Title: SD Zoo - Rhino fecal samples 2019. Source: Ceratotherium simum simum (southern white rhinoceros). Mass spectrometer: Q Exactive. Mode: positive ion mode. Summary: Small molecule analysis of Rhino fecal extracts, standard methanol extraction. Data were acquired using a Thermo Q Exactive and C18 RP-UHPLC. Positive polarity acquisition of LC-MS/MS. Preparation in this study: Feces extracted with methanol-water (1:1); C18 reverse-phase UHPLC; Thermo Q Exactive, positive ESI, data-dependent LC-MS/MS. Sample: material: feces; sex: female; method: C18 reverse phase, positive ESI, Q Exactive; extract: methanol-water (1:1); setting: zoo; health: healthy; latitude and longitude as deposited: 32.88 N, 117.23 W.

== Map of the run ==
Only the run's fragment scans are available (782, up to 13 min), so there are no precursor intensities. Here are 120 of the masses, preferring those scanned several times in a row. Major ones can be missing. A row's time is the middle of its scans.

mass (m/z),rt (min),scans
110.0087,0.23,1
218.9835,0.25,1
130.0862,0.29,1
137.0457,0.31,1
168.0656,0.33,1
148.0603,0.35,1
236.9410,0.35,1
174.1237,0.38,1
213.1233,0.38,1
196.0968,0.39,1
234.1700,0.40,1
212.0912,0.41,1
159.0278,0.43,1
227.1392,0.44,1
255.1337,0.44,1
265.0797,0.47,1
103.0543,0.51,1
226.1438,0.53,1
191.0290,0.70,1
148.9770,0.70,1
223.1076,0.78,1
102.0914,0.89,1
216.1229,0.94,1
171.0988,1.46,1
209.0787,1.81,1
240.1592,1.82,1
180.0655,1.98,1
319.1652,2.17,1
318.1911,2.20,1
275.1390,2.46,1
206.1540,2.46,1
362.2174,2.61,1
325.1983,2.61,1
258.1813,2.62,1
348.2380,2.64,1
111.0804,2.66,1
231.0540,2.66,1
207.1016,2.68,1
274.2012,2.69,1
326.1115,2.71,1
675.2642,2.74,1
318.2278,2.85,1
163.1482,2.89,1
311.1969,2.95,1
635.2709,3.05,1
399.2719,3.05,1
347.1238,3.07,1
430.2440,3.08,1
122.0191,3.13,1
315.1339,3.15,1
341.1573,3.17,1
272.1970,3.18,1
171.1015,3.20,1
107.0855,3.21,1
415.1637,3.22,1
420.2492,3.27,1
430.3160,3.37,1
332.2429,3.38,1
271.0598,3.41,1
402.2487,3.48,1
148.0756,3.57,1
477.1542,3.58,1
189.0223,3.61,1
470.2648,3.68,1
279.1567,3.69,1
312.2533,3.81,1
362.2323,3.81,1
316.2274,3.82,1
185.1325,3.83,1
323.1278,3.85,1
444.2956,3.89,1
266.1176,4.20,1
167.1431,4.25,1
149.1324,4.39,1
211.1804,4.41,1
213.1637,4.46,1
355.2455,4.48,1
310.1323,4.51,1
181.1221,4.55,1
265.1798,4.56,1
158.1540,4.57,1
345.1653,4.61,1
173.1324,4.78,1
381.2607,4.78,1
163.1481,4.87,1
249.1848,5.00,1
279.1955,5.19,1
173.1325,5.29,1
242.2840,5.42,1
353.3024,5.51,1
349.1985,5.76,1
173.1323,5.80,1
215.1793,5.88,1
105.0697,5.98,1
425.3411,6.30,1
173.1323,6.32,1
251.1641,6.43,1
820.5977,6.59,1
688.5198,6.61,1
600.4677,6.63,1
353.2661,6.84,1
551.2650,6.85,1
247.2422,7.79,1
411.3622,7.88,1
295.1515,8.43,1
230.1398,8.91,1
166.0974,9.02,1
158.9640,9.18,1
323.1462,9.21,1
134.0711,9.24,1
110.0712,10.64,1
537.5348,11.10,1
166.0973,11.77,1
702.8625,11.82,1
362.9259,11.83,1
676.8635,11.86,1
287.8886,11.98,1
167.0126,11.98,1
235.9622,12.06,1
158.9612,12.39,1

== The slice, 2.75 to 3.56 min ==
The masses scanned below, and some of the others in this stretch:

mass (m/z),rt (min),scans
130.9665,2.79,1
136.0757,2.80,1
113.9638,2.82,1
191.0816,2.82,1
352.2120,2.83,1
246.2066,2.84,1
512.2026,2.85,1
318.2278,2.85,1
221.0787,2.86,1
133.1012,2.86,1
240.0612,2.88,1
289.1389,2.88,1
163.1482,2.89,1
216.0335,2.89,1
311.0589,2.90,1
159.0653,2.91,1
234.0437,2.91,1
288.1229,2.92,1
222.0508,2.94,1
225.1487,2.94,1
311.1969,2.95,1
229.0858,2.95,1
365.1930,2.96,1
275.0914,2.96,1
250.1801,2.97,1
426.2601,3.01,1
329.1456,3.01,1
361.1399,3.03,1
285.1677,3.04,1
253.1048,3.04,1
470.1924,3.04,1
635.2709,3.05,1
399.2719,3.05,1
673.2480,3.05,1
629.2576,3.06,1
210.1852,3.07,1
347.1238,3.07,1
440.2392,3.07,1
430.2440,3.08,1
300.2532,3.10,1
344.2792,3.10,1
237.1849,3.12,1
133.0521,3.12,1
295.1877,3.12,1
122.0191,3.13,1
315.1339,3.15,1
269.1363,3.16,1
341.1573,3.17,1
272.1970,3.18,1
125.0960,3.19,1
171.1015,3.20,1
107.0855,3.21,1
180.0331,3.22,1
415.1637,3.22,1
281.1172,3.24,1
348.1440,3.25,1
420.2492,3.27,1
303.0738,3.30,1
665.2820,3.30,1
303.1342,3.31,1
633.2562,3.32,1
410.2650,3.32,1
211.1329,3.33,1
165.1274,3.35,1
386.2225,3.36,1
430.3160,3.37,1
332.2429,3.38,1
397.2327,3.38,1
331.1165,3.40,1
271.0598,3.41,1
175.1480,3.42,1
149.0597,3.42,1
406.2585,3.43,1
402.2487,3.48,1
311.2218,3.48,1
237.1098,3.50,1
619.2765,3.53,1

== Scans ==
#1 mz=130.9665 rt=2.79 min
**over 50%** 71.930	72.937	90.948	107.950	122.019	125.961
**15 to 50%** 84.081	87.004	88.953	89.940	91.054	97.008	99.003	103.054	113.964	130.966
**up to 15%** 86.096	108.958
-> Probably not a sample metabolite as such: iron adduct ion, FeC2H5NO2+. Confidence 0.97.

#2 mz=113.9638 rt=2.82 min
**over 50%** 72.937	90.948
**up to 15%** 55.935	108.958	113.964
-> Probably not a sample metabolite as such: iron adduct ion, FeC2H4NO+. Confidence 0.97.

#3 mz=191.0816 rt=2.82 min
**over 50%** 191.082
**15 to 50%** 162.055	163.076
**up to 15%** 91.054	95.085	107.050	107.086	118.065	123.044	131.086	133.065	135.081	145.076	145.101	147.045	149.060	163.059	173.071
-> The ion is C10H11N2O2+. Confidence 1.00.
Fragment ions:
  m/z 191.082 C10H11N2O2+ (precursor)
  m/z 173.071 C10H9N2O+ (H2O lost)
  m/z 162.055 C9H8NO2+ (CH3N lost)
  m/z 149.060 C9H9O2+ (CH2N2 lost)
  m/z 147.045 C9H7O2+ (CH4N2 lost)
  m/z 145.076 C9H9N2+ (CH2O2 lost)
  m/z 135.081 C9H11O+ (CN2O lost)
  m/z 133.065 C9H9O+ (CH2N2O lost)
  m/z 123.044 C7H7O2+ (C3H4N2 lost)
  m/z 118.065 C8H8N+ (C2H3NO2 lost)
  m/z 107.086 C8H11+ (C2N2O2 lost)
  m/z 107.050 C7H7O+ (C3H4N2O lost)
  m/z 95.085 C7H11+ (C3N2O2 lost)
  m/z 91.054 C7H7+ (C3H4N2O2 lost)

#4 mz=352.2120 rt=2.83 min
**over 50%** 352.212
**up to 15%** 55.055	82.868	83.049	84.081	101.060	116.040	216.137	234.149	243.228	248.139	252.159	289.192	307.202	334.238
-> Tentative composition C19H30NO5+. A better scan would help confirm this. Confidence 0.69.
Fragment ions:
  m/z 352.212 C19H30NO5+ (precursor)
  m/z 252.159 C14H22NO3+ (C5H8O2 lost)
  m/z 234.149 C14H20NO2+ (C5H10O3 lost)
  m/z 216.137 C14H18NO+ (C5H12O4 lost)
  m/z 101.060 C5H9O2+
  m/z 84.081 C5H10N+
  m/z 83.049 C5H7O+
  m/z 55.055 C4H7+

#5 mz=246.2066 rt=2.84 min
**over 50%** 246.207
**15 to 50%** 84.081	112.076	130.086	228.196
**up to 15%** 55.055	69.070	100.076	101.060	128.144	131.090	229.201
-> Likely formula C13H27NO3 ([M+H]+, ion C13H28NO3+). Confidence 0.99.
Fragment ions:
  m/z 246.207 C13H28NO3+ (precursor)
  m/z 228.196 C13H26NO2+ (H2O lost)
  m/z 130.086 C6H12NO2+ (C7H16O lost)
  m/z 128.144 C8H18N+ (C5H10O3 lost)
  m/z 112.076 C6H10NO+
  m/z 101.060 C5H9O2+ (C8H19NO lost)
  m/z 100.076 C5H10NO+ (C8H18O2 lost)
  m/z 84.081 C5H10N+ (C8H18O3 lost)
  m/z 69.070 C5H9+ (C8H19NO3 lost)
  m/z 55.055 C4H7+ (C9H21NO3 lost)

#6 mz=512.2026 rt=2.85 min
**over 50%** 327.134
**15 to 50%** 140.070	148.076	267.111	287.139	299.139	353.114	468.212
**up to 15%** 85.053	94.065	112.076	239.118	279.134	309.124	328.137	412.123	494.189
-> Tentative composition C26H30N3O8+. Confidence 0.75.
Fragment ions:
  m/z 468.212 C25H30N3O6+ (CO2 lost)
  m/z 327.134 C18H19N2O4+ (C8H11NO4 lost)
  m/z 309.124 C18H17N2O3+
  m/z 299.139 C17H19N2O3+
  m/z 287.139 C16H19N2O3+
  m/z 279.134 C14H19N2O4+
  m/z 239.118 C15H15N2O+
  m/z 148.076 C9H10NO+
  m/z 140.070 C7H10NO2+
  m/z 112.076 C6H10NO+
  m/z 94.065 C6H8N+

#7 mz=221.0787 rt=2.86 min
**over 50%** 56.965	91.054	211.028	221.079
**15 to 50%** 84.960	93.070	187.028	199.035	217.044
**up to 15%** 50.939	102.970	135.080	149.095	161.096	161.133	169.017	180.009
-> Low-mass fragments fit 93.070 C7H9+, 91.054 C7H7+.

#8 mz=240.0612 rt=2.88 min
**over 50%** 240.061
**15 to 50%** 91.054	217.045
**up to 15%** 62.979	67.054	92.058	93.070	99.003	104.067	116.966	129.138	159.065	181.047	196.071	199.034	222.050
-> Precursor loses H2O to 222.050, CO2 to 196.071. Low-mass fragments fit 93.070 C7H9+, 91.054 C7H7+.

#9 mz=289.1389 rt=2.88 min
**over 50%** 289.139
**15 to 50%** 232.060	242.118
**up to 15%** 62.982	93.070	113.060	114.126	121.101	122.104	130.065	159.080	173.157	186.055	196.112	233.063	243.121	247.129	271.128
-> Precursor loses H2O to 271.128. Low-mass fragments fit 130.065 C9H8N+, 121.101 C9H13+, 113.060 C6H9O2+, 93.070 C7H9+.

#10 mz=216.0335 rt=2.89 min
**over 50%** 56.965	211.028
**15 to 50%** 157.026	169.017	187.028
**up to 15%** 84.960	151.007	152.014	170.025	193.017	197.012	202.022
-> Probably not a sample metabolite as such: calcium adduct ion, CaC10H10NO2+. Confidence 0.55.

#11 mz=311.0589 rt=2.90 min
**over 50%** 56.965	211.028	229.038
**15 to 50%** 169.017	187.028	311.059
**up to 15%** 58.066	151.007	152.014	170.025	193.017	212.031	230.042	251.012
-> Probably not a sample metabolite as such: calcium adduct ion, CaC16H15O4+. Confidence 0.75.

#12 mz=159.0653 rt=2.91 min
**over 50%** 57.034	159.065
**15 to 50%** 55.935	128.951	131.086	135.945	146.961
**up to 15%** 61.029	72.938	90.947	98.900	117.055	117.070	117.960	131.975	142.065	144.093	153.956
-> Tentative composition C7H11O4+. Confidence 0.82.
Fragment ions:
  m/z 159.065 C7H11O4+ (precursor)
  m/z 117.055 C5H9O3+ (C2H2O lost)
  m/z 61.029 C2H5O2+ (C5H6O2 lost)
  m/z 57.034 C3H5O+ (C4H6O3 lost)
Structure candidates, most likely first:
  26% (3-acetyloxy-2-hydroxypropyl) acetate, CC(=O)OCC(O)COC(C)=O as [M+H-H2O]+
  25% Glyceryl diacetate, CC(=O)OCC(CO)OC(C)=O as [M+H-H2O]+
  5% 2-acetyloxyprop-1-enyl acetate, CC(=O)OC=C(C)OC(C)=O as [M+H]+
  3% [(E)-3-acetyloxyprop-2-enyl] acetate, CC(=O)OC=CCOC(C)=O as [M+H]+
  41% not listed

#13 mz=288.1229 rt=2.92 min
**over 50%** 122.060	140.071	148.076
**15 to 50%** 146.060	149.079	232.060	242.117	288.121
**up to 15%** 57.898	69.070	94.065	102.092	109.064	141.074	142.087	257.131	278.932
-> Likely formula C16H17NO4 ([M+H]+, ion C16H18NO4+). Confidence 0.70.
Fragment ions:
  m/z 288.121 C16H18NO4+ (precursor)
  m/z 242.117 C15H16NO2+ (CH2O2 lost)
  m/z 232.060 C12H10NO4+ (C4H8 lost)
  m/z 148.076 C9H10NO+ (C7H8O3 lost)
  m/z 146.060 C9H8NO+ (C7H10O3 lost)
  m/z 142.087 C7H12NO2+ (C9H6O2 lost)
  m/z 140.071 C7H10NO2+ (C9H8O2 lost)
  m/z 122.060 C7H8NO+ (C9H10O3 lost)
  m/z 109.064 C7H9O+ (C9H9NO3 lost)
  m/z 102.092 C5H12NO+ (C11H6O3 lost)
  m/z 94.065 C6H8N+ (C10H10O4 lost)
  m/z 69.070 C5H9+

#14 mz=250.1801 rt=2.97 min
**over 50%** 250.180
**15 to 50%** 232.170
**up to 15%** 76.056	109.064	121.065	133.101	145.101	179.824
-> The ion is C15H24NO2+. Confidence 0.96.
Fragment ions:
  m/z 250.180 C15H24NO2+ (precursor)
  m/z 232.170 C15H22NO+ (H2O lost)
  m/z 145.101 C11H13+ (C4H11NO2 lost)
  m/z 133.101 C10H13+ (C5H11NO2 lost)
  m/z 121.065 C8H9O+ (C7H15NO lost)
  m/z 109.064 C7H9O+ (C8H15NO lost)
Structure candidates for C15H23NO2 [M+H]+, most likely first:
  14% N-Desmethyltramadol, CNCC1CCCCC1(O)c1cccc(OC)c1
  6% N,N-Didesmethylvenlafaxine, COc1ccc(C(CN)C2(O)CCCCC2)cc1
  80% not listed

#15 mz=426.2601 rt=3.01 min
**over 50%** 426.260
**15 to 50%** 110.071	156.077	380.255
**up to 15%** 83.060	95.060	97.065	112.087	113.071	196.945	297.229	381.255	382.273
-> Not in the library, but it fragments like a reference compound (CC(C)=CCCC(C)CNC(Cc1cnc[nH]1)C(=O)O) offset by +146.0579 = +C6H10O4. So [M+H]+ of C21H35N3O6. The scaffold is a hypothesis.
Fragment ions:
  m/z 426.260 C21H36N3O6+ (precursor)
  m/z 380.255 C20H34N3O4+ (CH2O2 lost)
  m/z 156.077 C6H10N3O2+
  m/z 112.087 C5H10N3+
  m/z 110.071 C5H8N3+
  m/z 95.060 C5H7N2+
  m/z 83.060 C4H7N2+

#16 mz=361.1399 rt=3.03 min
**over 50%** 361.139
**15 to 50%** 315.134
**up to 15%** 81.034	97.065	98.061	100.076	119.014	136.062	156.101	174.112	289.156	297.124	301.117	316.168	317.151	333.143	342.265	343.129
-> Formula candidates: C18H21N2O6+, score 0.68. The first would be C18H20N2O6 as [M+H]+. Under C18H21N2O6+: fragments: 343.129 C18H19N2O5+, 317.151 C17H21N2O4+, 315.134 C17H19N2O4+, 297.124 C17H17N2O3+, 289.156 C16H21N2O3+, 174.112 C8H16NO3+, 156.101 C8H14NO2+, 100.076 C5H10NO+, 98.061 C5H8NO+, 97.065 C6H9O+, 81.034 C5H5O+. Precursor loses H2O to 343.129, CO2 to 317.151, CH2O2 to 315.134, CH2O2 + H2O to 297.124.

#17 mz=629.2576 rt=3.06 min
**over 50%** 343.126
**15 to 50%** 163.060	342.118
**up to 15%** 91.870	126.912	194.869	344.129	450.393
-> Formula candidates: C27H42N4O11P+, score 0.23. Low-mass fragments fit 163.060 C6H11O5+.

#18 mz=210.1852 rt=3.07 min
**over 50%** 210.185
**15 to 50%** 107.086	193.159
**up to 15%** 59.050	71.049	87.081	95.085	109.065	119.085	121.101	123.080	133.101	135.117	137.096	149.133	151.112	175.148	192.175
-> Likely formula C13H23NO ([M+H]+, ion C13H24NO+). Confidence 0.71.
Fragment ions:
  m/z 210.185 C13H24NO+ (precursor)
  m/z 193.159 C13H21O+ (NH3 lost)
  m/z 192.175 C13H22N+ (H2O lost)
  m/z 175.148 C13H19+ (H2O + NH3 lost)
  m/z 151.112 C10H15O+ (C3H9N lost)
  m/z 149.133 C11H17+ (C2H7NO lost)
  m/z 137.096 C9H13O+ (C4H11N lost)
  m/z 135.117 C10H15+ (C3H9NO lost)
  m/z 133.101 C10H13+
  m/z 123.080 C8H11O+ (C5H13N lost)
  m/z 121.101 C9H13+ (C4H11NO lost)
  m/z 109.065 C7H9O+ (C6H15N lost)
  m/z 107.086 C8H11+ (C5H13NO lost)
  m/z 95.085 C7H11+ (C6H13NO lost)
  m/z 87.081 C5H11O+ (C8H13N lost)
  m/z 71.049 C4H7O+ (C9H17N lost)
  m/z 59.050 C3H7O+ (C10H17N lost)

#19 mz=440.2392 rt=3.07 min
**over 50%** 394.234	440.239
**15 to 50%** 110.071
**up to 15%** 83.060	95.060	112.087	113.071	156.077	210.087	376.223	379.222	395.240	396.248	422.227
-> Likely formula C21H33N3O7 ([M+H]+, ion C21H34N3O7+). Confidence 0.85.
Fragment ions:
  m/z 440.239 C21H34N3O7+ (precursor)
  m/z 394.234 C20H32N3O5+ (CH2O2 lost)
  m/z 379.222 C20H31N2O5+ (CH3NO2 lost)
  m/z 376.223 C20H30N3O4+ (CH2O2 + H2O lost)
  m/z 210.087 C9H12N3O3+
  m/z 156.077 C6H10N3O2+
  m/z 113.071 C5H9N2O+
  m/z 112.087 C5H10N3+
  m/z 110.071 C5H8N3+
  m/z 95.060 C5H7N2+
  m/z 83.060 C4H7N2+

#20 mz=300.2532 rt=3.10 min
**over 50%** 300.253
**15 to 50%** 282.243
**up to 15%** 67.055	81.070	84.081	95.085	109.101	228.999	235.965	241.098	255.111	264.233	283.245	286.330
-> Likely formula C17H33NO3 ([M+H]+, ion C17H34NO3+). Confidence 0.94.
Fragment ions:
  m/z 300.253 C17H34NO3+ (precursor)
  m/z 282.243 C17H32NO2+ (H2O lost)
  m/z 109.101 C8H13+ (C9H21NO3 lost)
  m/z 95.085 C7H11+
  m/z 84.081 C5H10N+
  m/z 81.070 C6H9+
  m/z 67.055 C5H7+

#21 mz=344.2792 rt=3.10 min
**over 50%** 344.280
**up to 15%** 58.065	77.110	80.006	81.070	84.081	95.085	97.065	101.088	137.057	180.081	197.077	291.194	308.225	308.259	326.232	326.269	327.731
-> Tentative composition C19H38NO4+.

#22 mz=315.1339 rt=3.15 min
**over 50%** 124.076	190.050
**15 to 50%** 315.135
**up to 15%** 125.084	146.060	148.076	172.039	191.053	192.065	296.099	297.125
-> Likely formula C17H18N2O4 ([M+H]+, ion C17H19N2O4+). Confidence 0.74.
Fragment ions:
  m/z 315.135 C17H19N2O4+ (precursor)
  m/z 192.065 C10H10NO3+ (C7H9NO lost)
  m/z 190.050 C10H8NO3+ (C7H11NO lost)
  m/z 172.039 C10H6NO2+ (C7H13NO2 lost)
  m/z 148.076 C9H10NO+ (C8H9NO3 lost)
  m/z 146.060 C9H8NO+ (C8H11NO3 lost)
  m/z 124.076 C7H10NO+ (C10H9NO3 lost)

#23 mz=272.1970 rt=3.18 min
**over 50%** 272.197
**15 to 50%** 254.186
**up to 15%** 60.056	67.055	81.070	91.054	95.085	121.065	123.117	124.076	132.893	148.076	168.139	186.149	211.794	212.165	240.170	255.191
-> Best formula C13H25N3O3 as [M+H]+; not identified further.
Fragment ions:
  m/z 272.197 C13H26N3O3+ (precursor)
  m/z 254.186 C13H24N3O2+ (H2O lost)
  m/z 240.170 C12H22N3O2+ (CH4O lost)
  m/z 212.165 C12H22NO2+ (CH4N2O lost)
  m/z 186.149 C10H20NO2+ (C3H6N2O lost)
  m/z 168.139 C10H18NO+ (C3H8N2O2 lost)
  m/z 148.076 C9H10NO+
  m/z 124.076 C7H10NO+ (C6H16N2O2 lost)
  m/z 123.117 C9H15+ (C4H11N3O3 lost)
  m/z 95.085 C7H11+ (C6H15N3O3 lost)
  m/z 81.070 C6H9+ (C7H17N3O3 lost)

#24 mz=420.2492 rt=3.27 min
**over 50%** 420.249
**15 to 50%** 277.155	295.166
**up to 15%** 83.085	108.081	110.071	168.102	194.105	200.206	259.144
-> Low-mass fragments fit 110.071 C5H8N3+, 108.081 C7H10N+, 83.085 C6H11+.

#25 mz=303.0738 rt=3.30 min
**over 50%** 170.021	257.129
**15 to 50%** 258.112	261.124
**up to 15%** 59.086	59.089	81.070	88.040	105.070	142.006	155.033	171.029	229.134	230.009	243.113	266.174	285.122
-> Low-mass fragments fit 171.029 C7H7O5+, 88.040 C3H6NO2+.

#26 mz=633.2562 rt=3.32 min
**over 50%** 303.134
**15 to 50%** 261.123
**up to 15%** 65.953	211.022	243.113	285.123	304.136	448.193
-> Formula candidates: C36H38N2NaO7+, score 0.10.

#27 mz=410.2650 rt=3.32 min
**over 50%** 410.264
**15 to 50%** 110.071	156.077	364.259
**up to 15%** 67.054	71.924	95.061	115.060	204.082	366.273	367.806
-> Likely formula C21H35N3O5 ([M+H]+, ion C21H36N3O5+). Confidence 0.93.
Fragment ions:
  m/z 410.264 C21H36N3O5+ (precursor)
  m/z 364.259 C20H34N3O3+ (CH2O2 lost)
  m/z 156.077 C6H10N3O2+
  m/z 110.071 C5H8N3+
  m/z 95.061 C5H7N2+
  m/z 67.054 C5H7+
Structure candidates for C21H35N3O5 [M+H]+, most likely first:
  21% O=C(O)CCCCCCCCCCCCCC(=O)NC(Cc1cnc[nH]1)C(=O)O (in silico)
  79% not listed

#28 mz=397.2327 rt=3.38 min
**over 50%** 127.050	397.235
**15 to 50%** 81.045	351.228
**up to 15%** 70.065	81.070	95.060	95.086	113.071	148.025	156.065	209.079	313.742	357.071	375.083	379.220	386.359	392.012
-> Formula candidates: C20H33N2O6+, score 0.82. The first would be C20H32N2O6 as [M+H]+. Under C20H33N2O6+: peaks explained: 351.228 C19H31N2O4+, 156.065 C7H10NO3+, 148.025 C4H6NO5+, 127.050 C5H7N2O2+, 113.071 C5H9N2O+, 95.086 C7H11+, 95.060 C5H7N2+, 81.070 C6H9+, 81.045 C4H5N2+, 70.065 C4H8N+. Precursor loses CH2O2 to 351.228.

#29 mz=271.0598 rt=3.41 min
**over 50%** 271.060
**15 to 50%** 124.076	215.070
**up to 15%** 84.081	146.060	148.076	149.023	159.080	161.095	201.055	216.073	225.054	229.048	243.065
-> The ion is C15H11O5+. Confidence 1.00.
Fragment ions:
  m/z 271.060 C15H11O5+ (precursor)
  m/z 243.065 C14H11O4+ (CO lost)
  m/z 225.054 C14H9O3+ (CH2O2 lost)
  m/z 215.070 C13H11O3+ (C2O2 lost)
  m/z 201.055 C12H9O3+ (C3H2O2 lost)
  m/z 149.023 C8H5O3+ (C7H6O2 lost)

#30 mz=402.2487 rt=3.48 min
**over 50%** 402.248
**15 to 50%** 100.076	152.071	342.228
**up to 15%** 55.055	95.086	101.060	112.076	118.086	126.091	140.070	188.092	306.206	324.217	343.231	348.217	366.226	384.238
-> Likely formula C20H35NO7 ([M+H]+, ion C20H36NO7+). Confidence 0.85.
Fragment ions:
  m/z 402.248 C20H36NO7+ (precursor)
  m/z 384.238 C20H34NO6+ (H2O lost)
  m/z 348.217 C20H30NO4+ (3 H2O lost)
  m/z 342.228 C18H32NO5+ (C2H4O2 lost)
  m/z 324.217 C18H30NO4+ (C2H6O3 lost)
  m/z 306.206 C18H28NO3+
  m/z 188.092 C8H14NO4+
  m/z 152.071 C8H10NO2+
  m/z 140.070 C7H10NO2+
  m/z 126.091 C7H12NO+
  m/z 118.086 C5H12NO2+
  m/z 112.076 C6H10NO+
  m/z 101.060 C5H9O2+
  m/z 100.076 C5H10NO+
  m/z 95.086 C7H11+
  m/z 55.055 C4H7+

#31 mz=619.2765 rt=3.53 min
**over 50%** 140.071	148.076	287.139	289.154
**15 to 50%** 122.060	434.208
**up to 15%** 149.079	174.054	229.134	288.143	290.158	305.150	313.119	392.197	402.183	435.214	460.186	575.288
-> Likely formula C33H38N4O8 ([M+H]+, ion C33H39N4O8+). Confidence 0.90.
Fragment ions:
  m/z 575.288 C32H39N4O6+ (CO2 lost)
  m/z 460.186 C26H26N3O5+ (C7H13NO3 lost)
  m/z 434.208 C25H28N3O4+ (C8H11NO4 lost)
  m/z 392.197 C23H26N3O3+
  m/z 313.119 C17H17N2O4+
  m/z 305.150 C16H21N2O4+
  m/z 289.154 C16H21N2O3+
  m/z 287.139 C16H19N2O3+
  m/z 229.134 C14H17N2O+
  m/z 174.054 C10H8NO2+
  m/z 148.076 C9H10NO+
  m/z 140.071 C7H10NO2+
  m/z 122.060 C7H8NO+
Structure candidates for C33H38N4O8 [M+H]+, most likely first:
  19% C=CC1=C(C)C(Cc2[nH]c(C3c4[nH]c(CC5NC(=O)C(C)=C5CCO)c(C)c4C(=O)C3C(=O)O)c(CCC(=O)O)c2C)NC1=O (in silico)
  81% not listed

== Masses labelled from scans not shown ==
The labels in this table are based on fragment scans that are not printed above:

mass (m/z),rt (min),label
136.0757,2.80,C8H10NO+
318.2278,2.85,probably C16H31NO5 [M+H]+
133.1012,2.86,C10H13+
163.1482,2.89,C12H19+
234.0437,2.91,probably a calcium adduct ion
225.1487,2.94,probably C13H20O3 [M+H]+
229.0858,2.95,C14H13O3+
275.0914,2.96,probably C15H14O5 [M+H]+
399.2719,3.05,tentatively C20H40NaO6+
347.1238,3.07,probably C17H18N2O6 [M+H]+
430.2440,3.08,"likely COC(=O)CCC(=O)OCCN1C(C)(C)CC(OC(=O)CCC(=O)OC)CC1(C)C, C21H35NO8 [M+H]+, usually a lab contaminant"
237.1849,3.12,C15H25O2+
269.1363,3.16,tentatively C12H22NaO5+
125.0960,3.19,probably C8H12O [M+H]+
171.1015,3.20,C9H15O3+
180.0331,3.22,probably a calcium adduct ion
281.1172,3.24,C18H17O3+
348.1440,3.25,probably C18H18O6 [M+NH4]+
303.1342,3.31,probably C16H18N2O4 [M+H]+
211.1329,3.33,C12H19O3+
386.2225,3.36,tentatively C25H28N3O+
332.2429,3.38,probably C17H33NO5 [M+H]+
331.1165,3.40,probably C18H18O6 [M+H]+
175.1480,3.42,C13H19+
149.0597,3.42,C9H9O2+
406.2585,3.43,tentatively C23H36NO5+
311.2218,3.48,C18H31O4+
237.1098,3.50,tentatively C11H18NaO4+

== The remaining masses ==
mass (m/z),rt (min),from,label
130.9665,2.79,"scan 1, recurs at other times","probably an iron adduct ion (perhaps background, or a peak's tail)"
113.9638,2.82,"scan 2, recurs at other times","probably an iron adduct ion (perhaps background, or a peak's tail)"
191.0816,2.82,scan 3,C10H11N2O2+
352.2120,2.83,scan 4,tentatively C19H30NO5+
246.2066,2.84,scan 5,probably C13H27NO3 [M+H]+
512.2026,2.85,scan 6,tentatively C26H30N3O8+
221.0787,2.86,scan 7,no label
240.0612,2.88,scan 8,no label
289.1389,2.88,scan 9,no label
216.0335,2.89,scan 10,probably a calcium adduct ion
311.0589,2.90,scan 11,probably a calcium adduct ion
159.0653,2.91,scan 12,tentatively C7H11O4+
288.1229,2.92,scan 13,probably C16H17NO4 [M+H]+
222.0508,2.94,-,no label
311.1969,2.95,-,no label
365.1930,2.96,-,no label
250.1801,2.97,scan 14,C15H24NO2+
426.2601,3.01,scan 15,probably C21H35N3O6 [M+H]+
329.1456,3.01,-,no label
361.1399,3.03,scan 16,no label
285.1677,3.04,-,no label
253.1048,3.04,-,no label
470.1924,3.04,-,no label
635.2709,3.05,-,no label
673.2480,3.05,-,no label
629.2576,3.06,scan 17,no label
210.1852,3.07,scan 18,probably C13H23NO [M+H]+
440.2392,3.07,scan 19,probably C21H33N3O7 [M+H]+
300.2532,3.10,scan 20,probably C17H33NO3 [M+H]+
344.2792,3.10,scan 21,tentatively C19H38NO4+
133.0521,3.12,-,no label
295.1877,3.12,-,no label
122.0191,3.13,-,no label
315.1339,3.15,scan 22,probably C17H18N2O4 [M+H]+
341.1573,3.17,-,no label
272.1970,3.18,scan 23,probably C13H25N3O3 [M+H]+
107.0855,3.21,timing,probably [M+H-H2O]+ of the molecule that gives 125.0960 (C8H12O)
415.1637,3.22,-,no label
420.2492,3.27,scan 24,no label
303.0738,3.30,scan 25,no label
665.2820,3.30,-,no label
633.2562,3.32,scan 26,no label
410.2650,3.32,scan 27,probably C21H35N3O5 [M+H]+
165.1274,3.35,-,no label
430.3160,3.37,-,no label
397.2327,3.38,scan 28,no label
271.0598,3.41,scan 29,C15H11O5+
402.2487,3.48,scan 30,probably C20H35NO7 [M+H]+
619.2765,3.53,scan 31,probably C33H38N4O8 [M+H]+

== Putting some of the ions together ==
- At 3.19 min, 2 masses probably come from one molecule, C8H12O: 125.0960 [M+H]+ and 107.0855 [M+H-H2O]+.